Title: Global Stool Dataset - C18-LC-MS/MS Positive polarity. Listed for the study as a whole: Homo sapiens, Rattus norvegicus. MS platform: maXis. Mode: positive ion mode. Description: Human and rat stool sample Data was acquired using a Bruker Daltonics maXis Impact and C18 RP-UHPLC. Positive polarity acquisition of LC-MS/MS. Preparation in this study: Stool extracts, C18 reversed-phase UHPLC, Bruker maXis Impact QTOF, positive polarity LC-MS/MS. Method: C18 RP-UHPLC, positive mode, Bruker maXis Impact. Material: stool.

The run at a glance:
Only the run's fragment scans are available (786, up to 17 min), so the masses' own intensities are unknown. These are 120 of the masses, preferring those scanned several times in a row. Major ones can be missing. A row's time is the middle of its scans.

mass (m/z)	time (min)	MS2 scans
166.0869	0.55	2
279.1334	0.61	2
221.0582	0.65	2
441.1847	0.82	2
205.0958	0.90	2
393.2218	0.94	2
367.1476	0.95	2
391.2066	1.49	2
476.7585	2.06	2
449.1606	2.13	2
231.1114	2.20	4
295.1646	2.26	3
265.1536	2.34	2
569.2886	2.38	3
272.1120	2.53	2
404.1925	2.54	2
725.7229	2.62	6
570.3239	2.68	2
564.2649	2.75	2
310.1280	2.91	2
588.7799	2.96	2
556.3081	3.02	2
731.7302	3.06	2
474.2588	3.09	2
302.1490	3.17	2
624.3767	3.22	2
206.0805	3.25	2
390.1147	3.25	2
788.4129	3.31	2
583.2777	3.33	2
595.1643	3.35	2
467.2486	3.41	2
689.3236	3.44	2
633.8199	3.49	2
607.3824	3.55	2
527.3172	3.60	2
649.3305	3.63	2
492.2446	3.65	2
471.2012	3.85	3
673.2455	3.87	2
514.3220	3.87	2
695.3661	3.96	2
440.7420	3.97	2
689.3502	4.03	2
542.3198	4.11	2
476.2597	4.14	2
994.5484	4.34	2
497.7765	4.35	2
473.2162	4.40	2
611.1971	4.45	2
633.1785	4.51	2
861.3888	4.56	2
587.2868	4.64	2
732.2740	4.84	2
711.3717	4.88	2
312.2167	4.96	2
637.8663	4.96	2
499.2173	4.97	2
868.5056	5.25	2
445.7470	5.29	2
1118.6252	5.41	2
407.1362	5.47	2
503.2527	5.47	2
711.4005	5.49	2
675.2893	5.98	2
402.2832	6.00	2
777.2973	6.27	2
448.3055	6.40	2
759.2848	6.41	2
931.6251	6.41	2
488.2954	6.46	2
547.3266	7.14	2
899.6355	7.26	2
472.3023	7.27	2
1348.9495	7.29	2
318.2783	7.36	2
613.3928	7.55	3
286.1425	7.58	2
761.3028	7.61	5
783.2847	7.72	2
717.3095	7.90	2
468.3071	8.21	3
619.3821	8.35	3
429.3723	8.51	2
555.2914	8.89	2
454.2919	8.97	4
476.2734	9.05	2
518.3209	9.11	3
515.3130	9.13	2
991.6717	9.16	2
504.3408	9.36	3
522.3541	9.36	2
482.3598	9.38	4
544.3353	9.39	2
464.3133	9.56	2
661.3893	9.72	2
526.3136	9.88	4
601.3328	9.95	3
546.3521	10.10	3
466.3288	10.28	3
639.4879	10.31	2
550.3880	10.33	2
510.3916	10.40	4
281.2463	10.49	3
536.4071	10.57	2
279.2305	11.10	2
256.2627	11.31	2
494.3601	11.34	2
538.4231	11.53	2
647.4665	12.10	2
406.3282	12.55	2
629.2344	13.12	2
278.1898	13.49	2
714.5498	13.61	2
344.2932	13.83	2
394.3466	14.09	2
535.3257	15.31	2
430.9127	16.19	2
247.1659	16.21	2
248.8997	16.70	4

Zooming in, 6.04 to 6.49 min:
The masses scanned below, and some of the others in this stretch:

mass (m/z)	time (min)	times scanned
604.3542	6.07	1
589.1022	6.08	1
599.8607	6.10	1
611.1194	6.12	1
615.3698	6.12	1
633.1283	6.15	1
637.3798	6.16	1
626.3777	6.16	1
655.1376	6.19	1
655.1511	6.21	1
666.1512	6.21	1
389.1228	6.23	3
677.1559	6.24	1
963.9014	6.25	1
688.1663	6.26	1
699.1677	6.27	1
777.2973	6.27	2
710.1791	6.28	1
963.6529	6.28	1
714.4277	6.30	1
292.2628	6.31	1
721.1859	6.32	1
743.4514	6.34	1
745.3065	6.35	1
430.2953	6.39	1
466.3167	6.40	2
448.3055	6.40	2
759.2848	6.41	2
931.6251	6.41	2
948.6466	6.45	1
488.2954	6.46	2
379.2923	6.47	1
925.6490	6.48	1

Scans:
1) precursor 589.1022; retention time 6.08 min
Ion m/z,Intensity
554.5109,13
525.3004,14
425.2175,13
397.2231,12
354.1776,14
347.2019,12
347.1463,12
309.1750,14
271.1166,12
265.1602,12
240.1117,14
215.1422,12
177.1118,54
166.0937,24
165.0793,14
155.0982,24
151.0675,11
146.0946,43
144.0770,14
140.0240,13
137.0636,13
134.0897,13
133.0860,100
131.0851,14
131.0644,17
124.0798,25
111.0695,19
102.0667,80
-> Fragments with one fitting formula: 133.0860 C6H13O3+, 131.0851 C10H11+. Often a marker: 133.0860 (polyethylene glycol unit); isomers are possible. No formula scored well. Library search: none.

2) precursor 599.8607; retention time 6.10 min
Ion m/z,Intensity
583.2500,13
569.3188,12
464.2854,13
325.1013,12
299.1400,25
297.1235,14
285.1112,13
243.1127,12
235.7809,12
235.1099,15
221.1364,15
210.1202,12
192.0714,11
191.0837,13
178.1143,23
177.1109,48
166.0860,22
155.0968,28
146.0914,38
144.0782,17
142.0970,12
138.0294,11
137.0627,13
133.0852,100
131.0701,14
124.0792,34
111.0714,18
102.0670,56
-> Fragments with one fitting formula: 146.0914 C5H12N3O2+, 131.0701 C6H11O3+. No formula scored well. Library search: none.

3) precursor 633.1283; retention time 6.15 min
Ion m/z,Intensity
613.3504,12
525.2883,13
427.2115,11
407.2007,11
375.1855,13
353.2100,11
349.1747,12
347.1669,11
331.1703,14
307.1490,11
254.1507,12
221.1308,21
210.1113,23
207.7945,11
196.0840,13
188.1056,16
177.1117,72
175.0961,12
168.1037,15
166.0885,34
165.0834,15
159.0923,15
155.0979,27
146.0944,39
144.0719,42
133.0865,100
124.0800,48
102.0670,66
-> Fragments with one fitting formula: 133.0865 C6H13O3+. Often a marker: 133.0865 (polyethylene glycol unit); isomers are possible. No formula scored well. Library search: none.

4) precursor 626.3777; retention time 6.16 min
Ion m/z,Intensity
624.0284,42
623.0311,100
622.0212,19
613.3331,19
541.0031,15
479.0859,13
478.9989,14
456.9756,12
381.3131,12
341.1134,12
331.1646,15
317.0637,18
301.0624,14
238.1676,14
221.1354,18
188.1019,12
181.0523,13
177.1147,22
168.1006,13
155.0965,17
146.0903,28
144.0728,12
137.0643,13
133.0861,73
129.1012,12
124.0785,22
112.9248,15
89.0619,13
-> Fragments with one fitting formula: 133.0861 C6H13O3+. Often a marker: 133.0861 (polyethylene glycol unit); isomers are possible. No formula scored well. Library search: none.

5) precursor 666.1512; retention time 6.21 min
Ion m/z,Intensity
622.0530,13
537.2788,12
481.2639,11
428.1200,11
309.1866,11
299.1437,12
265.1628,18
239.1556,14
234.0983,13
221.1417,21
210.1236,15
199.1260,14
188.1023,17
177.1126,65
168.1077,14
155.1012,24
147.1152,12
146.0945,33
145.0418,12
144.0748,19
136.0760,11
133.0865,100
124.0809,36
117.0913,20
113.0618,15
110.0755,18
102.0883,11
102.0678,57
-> Fragments with one fitting formula: 136.0760 C8H10NO+, 133.0865 C6H13O3+, 117.0913 C6H13O2+. Often a marker: 133.0865 (polyethylene glycol unit); isomers are possible. No formula scored well. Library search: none.

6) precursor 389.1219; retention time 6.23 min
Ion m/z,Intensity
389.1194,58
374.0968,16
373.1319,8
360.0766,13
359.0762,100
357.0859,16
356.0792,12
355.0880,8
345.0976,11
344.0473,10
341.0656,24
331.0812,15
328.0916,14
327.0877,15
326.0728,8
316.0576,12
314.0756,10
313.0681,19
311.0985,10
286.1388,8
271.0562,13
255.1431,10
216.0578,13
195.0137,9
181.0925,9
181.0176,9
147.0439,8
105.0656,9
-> C20H21O8+; most likely C20H20O8 as [M+H]+. No structure assigned. Estimated probability 0.90. Class: Flavonoids.

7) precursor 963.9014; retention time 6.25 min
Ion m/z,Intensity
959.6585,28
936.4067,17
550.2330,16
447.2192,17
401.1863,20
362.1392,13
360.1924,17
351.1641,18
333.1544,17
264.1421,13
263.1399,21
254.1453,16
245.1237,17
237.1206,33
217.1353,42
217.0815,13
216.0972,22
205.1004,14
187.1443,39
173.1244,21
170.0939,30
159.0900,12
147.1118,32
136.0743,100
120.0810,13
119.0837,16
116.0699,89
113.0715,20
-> Fragments with one fitting formula: 147.1118 C6H15N2O2+, 120.0810 C8H10N+, 116.0699 C5H10NO2+, 113.0715 C5H9N2O+. No formula scored well. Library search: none.

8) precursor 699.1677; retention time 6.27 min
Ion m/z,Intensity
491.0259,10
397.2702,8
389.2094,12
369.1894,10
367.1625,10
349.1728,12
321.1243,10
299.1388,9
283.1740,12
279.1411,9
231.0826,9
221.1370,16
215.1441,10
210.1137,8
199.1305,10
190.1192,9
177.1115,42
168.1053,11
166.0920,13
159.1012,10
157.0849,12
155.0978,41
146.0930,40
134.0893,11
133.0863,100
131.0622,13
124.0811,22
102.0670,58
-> Assigned ions: 159.1012 C8H15O3+, 157.0849 C8H13O3+. Ion formula probably C34H31N6O7S2+. Estimated probability 0.56.
Candidates for C34H30N6O7S2 [M+H]+, with the chance of each: CCC(C1=C(O)CC(CC)(c2cccc(NS(=O)(=O)c3ccc(C#N)cn3)c2)OC1=O)c1cccc(NS(=O)(=O)c2ccc(C#N)cn2)c1 (0.34) | CCC(c1cccc(NS(=O)(=O)c2ccc(C#N)cn2)c1)C1C(=O)CC(CC)(c2cccc(NS(=O)(=O)c3ccc(C#N)cn3)c2)OC1=O (0.05) | none of these (0.61)

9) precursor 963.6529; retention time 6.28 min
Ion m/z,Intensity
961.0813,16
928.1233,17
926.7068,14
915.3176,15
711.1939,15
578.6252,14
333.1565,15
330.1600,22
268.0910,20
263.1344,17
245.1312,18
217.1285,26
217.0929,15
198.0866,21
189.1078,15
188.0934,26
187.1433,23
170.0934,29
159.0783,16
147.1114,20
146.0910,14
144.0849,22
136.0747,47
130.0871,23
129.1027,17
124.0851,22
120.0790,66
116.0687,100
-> Fragments with one fitting formula: 147.1114 C6H15N2O2+, 146.0910 C5H12N3O2+, 129.1027 C6H13N2O+. No formula scored well. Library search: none.

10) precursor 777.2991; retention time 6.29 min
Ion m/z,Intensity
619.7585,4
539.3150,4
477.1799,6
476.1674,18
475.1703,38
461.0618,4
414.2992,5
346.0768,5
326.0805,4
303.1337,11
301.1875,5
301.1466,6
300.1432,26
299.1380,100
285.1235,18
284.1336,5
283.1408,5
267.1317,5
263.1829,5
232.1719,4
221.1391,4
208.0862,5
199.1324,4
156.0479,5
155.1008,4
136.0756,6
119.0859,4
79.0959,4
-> Ion formula probably C39H45N4O13+. A better scan would help confirm this. Estimated probability 0.72.

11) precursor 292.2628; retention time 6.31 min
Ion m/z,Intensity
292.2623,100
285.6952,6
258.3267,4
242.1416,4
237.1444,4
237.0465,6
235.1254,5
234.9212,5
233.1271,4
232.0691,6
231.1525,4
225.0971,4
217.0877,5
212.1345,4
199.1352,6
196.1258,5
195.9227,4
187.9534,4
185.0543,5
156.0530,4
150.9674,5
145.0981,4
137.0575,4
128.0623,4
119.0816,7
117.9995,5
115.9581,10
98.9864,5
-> Ion formula probably C19H34NO+.

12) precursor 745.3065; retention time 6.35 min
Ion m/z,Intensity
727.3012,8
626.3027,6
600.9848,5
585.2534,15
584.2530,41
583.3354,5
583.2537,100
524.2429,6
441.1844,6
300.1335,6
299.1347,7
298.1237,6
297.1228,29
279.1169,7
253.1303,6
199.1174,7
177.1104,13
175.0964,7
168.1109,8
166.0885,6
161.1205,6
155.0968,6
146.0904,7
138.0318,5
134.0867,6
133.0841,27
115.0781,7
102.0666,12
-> Losses from the precursor: C6H10O5 to 583.2537. Fragments: 584.2530 C37H34N3O4+, 297.1228 C17H17N2O3+, 102.0666 C3H8N3O+. Ion formula probably C39H45N4O11+. Estimated probability 0.64.

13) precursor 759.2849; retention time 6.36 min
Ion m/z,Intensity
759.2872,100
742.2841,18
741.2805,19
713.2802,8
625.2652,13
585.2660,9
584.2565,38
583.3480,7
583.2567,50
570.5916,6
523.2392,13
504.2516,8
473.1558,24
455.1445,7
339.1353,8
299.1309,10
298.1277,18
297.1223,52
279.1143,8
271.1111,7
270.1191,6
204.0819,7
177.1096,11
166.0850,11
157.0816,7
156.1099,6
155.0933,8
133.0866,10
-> Losses from the precursor: CH2O2 to 713.2802. Fragments: 584.2565 C30H38N3O9+, 297.1223 C17H17N2O3+. C39H43N4O12+; most likely C39H42N4O12 as [M+H]+. No structure assigned. Estimated probability 0.74. Class: Tetrapyrroles and derivatives.

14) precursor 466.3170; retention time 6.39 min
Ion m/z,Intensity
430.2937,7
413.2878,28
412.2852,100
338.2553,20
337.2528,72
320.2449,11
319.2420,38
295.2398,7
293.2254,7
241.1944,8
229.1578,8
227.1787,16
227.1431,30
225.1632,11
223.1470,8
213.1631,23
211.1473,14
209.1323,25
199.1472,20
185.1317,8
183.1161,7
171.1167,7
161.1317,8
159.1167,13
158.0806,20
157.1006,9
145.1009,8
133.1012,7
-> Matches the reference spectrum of glycocholic acid. Formula C26H43NO6, ion [M+H]+, structure CC(CCC(=O)NCC(=O)O)C1CCC2C3C(O)CC4CC(O)CCC4(C)C3CC(O)C12C. Belongs to Steroids and steroid derivatives.

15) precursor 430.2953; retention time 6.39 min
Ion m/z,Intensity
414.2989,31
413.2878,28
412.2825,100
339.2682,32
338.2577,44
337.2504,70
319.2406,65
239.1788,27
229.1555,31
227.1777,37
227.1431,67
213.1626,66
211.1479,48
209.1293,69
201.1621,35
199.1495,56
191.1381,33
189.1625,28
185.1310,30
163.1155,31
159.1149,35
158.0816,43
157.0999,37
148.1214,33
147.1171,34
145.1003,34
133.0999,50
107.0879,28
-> Comes out with scan 14, and the two masses fit one molecule, C26H43NO6, as [M+H]+ there and [M+H-2H2O]+ here. Losses from the precursor: H2O to 412.2825. Fragment formulas: 412.2825 C26H38NO3+, 337.2504 C24H33O+, 319.2406 C24H31+, 227.1431 C16H19O+, 213.1626 C16H21+, 133.0999 C10H13+. [M+H-2H2O]+ of C26H43NO6, probably glycocholic acid, CC(CCC(=O)NCC(=O)O)C1CCC2C3C(O)CC4CC(O)CCC4(C)C3CC(O)C12C. Estimated probability 0.80. Class: Steroids and steroid derivatives.
Candidates for C26H43NO6 [M+H-2H2O]+, with the chance of each: glycocholic acid, CC(CCC(=O)NCC(=O)O)C1CCC2C3C(O)CC4CC(O)CCC4(C)C3CC(O)C12C (0.80) | none of these (0.20)

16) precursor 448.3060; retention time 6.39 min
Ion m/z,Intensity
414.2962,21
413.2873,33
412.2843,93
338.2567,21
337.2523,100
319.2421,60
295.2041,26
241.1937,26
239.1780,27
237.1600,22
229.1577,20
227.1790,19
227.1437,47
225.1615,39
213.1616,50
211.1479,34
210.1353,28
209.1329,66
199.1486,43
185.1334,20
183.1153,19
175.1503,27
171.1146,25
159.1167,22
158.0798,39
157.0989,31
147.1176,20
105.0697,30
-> Appears at about the same time as scan 14, and the two masses fit one molecule, C26H43NO6, as [M+H]+ there and [M+H-H2O]+ here. So this ion is probably C26H42NO5+.

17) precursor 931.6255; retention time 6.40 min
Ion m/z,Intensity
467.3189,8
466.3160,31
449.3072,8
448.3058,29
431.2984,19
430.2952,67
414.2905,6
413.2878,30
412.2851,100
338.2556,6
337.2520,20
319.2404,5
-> Comes out with scan 14, and the two masses fit one molecule, C26H43NO6, as [M+H]+ there and [2M+H]+ here. The ion is then C52H87N2O12+.

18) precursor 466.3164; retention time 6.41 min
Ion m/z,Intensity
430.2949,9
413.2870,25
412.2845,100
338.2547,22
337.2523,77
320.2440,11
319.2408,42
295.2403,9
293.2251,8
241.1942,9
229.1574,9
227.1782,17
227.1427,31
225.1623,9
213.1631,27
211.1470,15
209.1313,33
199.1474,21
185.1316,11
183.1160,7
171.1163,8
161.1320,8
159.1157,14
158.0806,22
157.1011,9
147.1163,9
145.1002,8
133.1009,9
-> [M+H]+ of glycocholic acid (C26H43NO6); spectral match. C(C)(CCC(=O)NCC(=O)O)C1CCC2C3C(O)CC4CC(O)CCC4(C)C3CC(O)C12C. Belongs to Steroids and steroid derivatives.

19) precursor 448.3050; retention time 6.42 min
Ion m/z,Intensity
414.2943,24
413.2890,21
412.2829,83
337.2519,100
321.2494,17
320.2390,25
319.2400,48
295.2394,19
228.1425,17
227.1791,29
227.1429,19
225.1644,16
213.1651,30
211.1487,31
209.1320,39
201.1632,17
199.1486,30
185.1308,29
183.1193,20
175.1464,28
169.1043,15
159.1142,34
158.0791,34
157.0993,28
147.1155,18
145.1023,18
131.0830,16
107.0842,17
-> Comes out with scan 14, and together they fit one molecule, C26H43NO6, as [M+H]+ there and [M+H-H2O]+ here. That would make the ion C26H42NO5+.

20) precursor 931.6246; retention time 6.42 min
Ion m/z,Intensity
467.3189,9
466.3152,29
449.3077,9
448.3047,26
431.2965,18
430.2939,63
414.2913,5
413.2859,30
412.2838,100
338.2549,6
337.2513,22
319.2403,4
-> Appears at about the same time as scan 14, and the two masses fit one molecule, C26H43NO6, as [M+H]+ there and [2M+H]+ here. The ion is then C52H87N2O12+.

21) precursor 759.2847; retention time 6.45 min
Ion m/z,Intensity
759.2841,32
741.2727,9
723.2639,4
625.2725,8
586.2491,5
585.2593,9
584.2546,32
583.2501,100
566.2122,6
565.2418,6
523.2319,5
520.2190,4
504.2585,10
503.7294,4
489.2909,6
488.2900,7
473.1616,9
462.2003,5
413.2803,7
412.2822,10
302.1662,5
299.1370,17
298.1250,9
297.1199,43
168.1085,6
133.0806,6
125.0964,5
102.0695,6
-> Losses from the precursor: C6H8O6 to 583.2501. C39H43N4O12+; most likely C39H42N4O12 as [M+H]+. No structure assigned. Estimated probability 0.88. Class: Tetrapyrroles and derivatives.

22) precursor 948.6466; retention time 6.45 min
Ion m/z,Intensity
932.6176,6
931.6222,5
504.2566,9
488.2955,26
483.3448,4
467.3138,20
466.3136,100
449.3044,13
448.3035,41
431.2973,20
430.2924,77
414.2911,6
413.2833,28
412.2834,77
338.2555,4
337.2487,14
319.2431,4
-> Comes out with scan 14, and together they fit one molecule, C26H43NO6, as [M+H]+ there and [2M+NH4]+ here. [2M+NH4]+ of C26H43NO6, probably glycocholic acid, CC(CCC(=O)NCC(=O)O)C1CCC2C3C(O)CC4CC(O)CCC4(C)C3CC(O)C12C. Estimated probability 0.73. Class: Steroids and steroid derivatives. This ion alone may not settle the call.

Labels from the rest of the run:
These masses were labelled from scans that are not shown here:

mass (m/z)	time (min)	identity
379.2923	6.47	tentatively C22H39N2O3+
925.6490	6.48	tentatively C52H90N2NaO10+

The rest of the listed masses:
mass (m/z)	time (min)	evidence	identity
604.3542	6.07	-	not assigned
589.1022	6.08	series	likely a PEG-type polymer or detergent, in a series with steps of C2H4O
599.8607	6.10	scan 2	not assigned
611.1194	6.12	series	likely a PEG-type polymer or detergent, in a series with steps of C2H4O
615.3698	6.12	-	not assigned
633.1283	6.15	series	likely a PEG-type polymer or detergent, in a series with steps of C2H4O
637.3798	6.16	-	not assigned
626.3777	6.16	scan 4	not assigned
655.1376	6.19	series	likely a PEG-type polymer or detergent, in a series with steps of C2H4O
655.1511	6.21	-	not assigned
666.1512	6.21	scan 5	not assigned
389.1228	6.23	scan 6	probably C20H20O8 [M+H]+
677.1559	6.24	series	likely a PEG-type polymer or detergent, in a series with steps of C2H4O
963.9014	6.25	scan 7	not assigned
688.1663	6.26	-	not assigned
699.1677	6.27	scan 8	tentatively C34H31N6O7S2+
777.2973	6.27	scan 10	tentatively C39H45N4O13+
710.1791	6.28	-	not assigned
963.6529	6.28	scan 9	not assigned
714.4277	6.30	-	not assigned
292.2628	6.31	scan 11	tentatively C19H34NO+
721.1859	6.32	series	likely a PEG-type polymer or detergent, in a series with steps of C2H4O
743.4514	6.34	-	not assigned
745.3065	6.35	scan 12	tentatively C39H45N4O11+
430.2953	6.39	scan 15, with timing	probably [M+H-2H2O]+ of the molecule that gives 466.3167 (putatively glycocholic acid)
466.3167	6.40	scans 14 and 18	putatively glycocholic acid, C26H43NO6 [M+H]+
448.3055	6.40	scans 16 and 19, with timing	probably [M+H-H2O]+ of the molecule that gives 466.3167 (putatively glycocholic acid)
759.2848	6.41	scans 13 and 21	probably C39H42N4O12 [M+H]+
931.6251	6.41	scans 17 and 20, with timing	probably [2M+H]+ of the molecule that gives 466.3167 (putatively glycocholic acid)
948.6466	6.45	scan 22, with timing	probably [2M+NH4]+ of the molecule that gives 466.3167 (putatively glycocholic acid)
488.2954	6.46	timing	probably [M+Na]+ of the molecule that gives 466.3167 (putatively glycocholic acid)

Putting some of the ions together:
- At 6.40 min, 6 masses probably come from one molecule, putatively glycocholic acid (C26H43NO6): 466.3167 [M+H]+, 488.2954 [M+Na]+, 448.3055 [M+H-H2O]+, 430.2953 [M+H-2H2O]+, 931.6251 [2M+H]+ and 948.6466 [2M+NH4]+.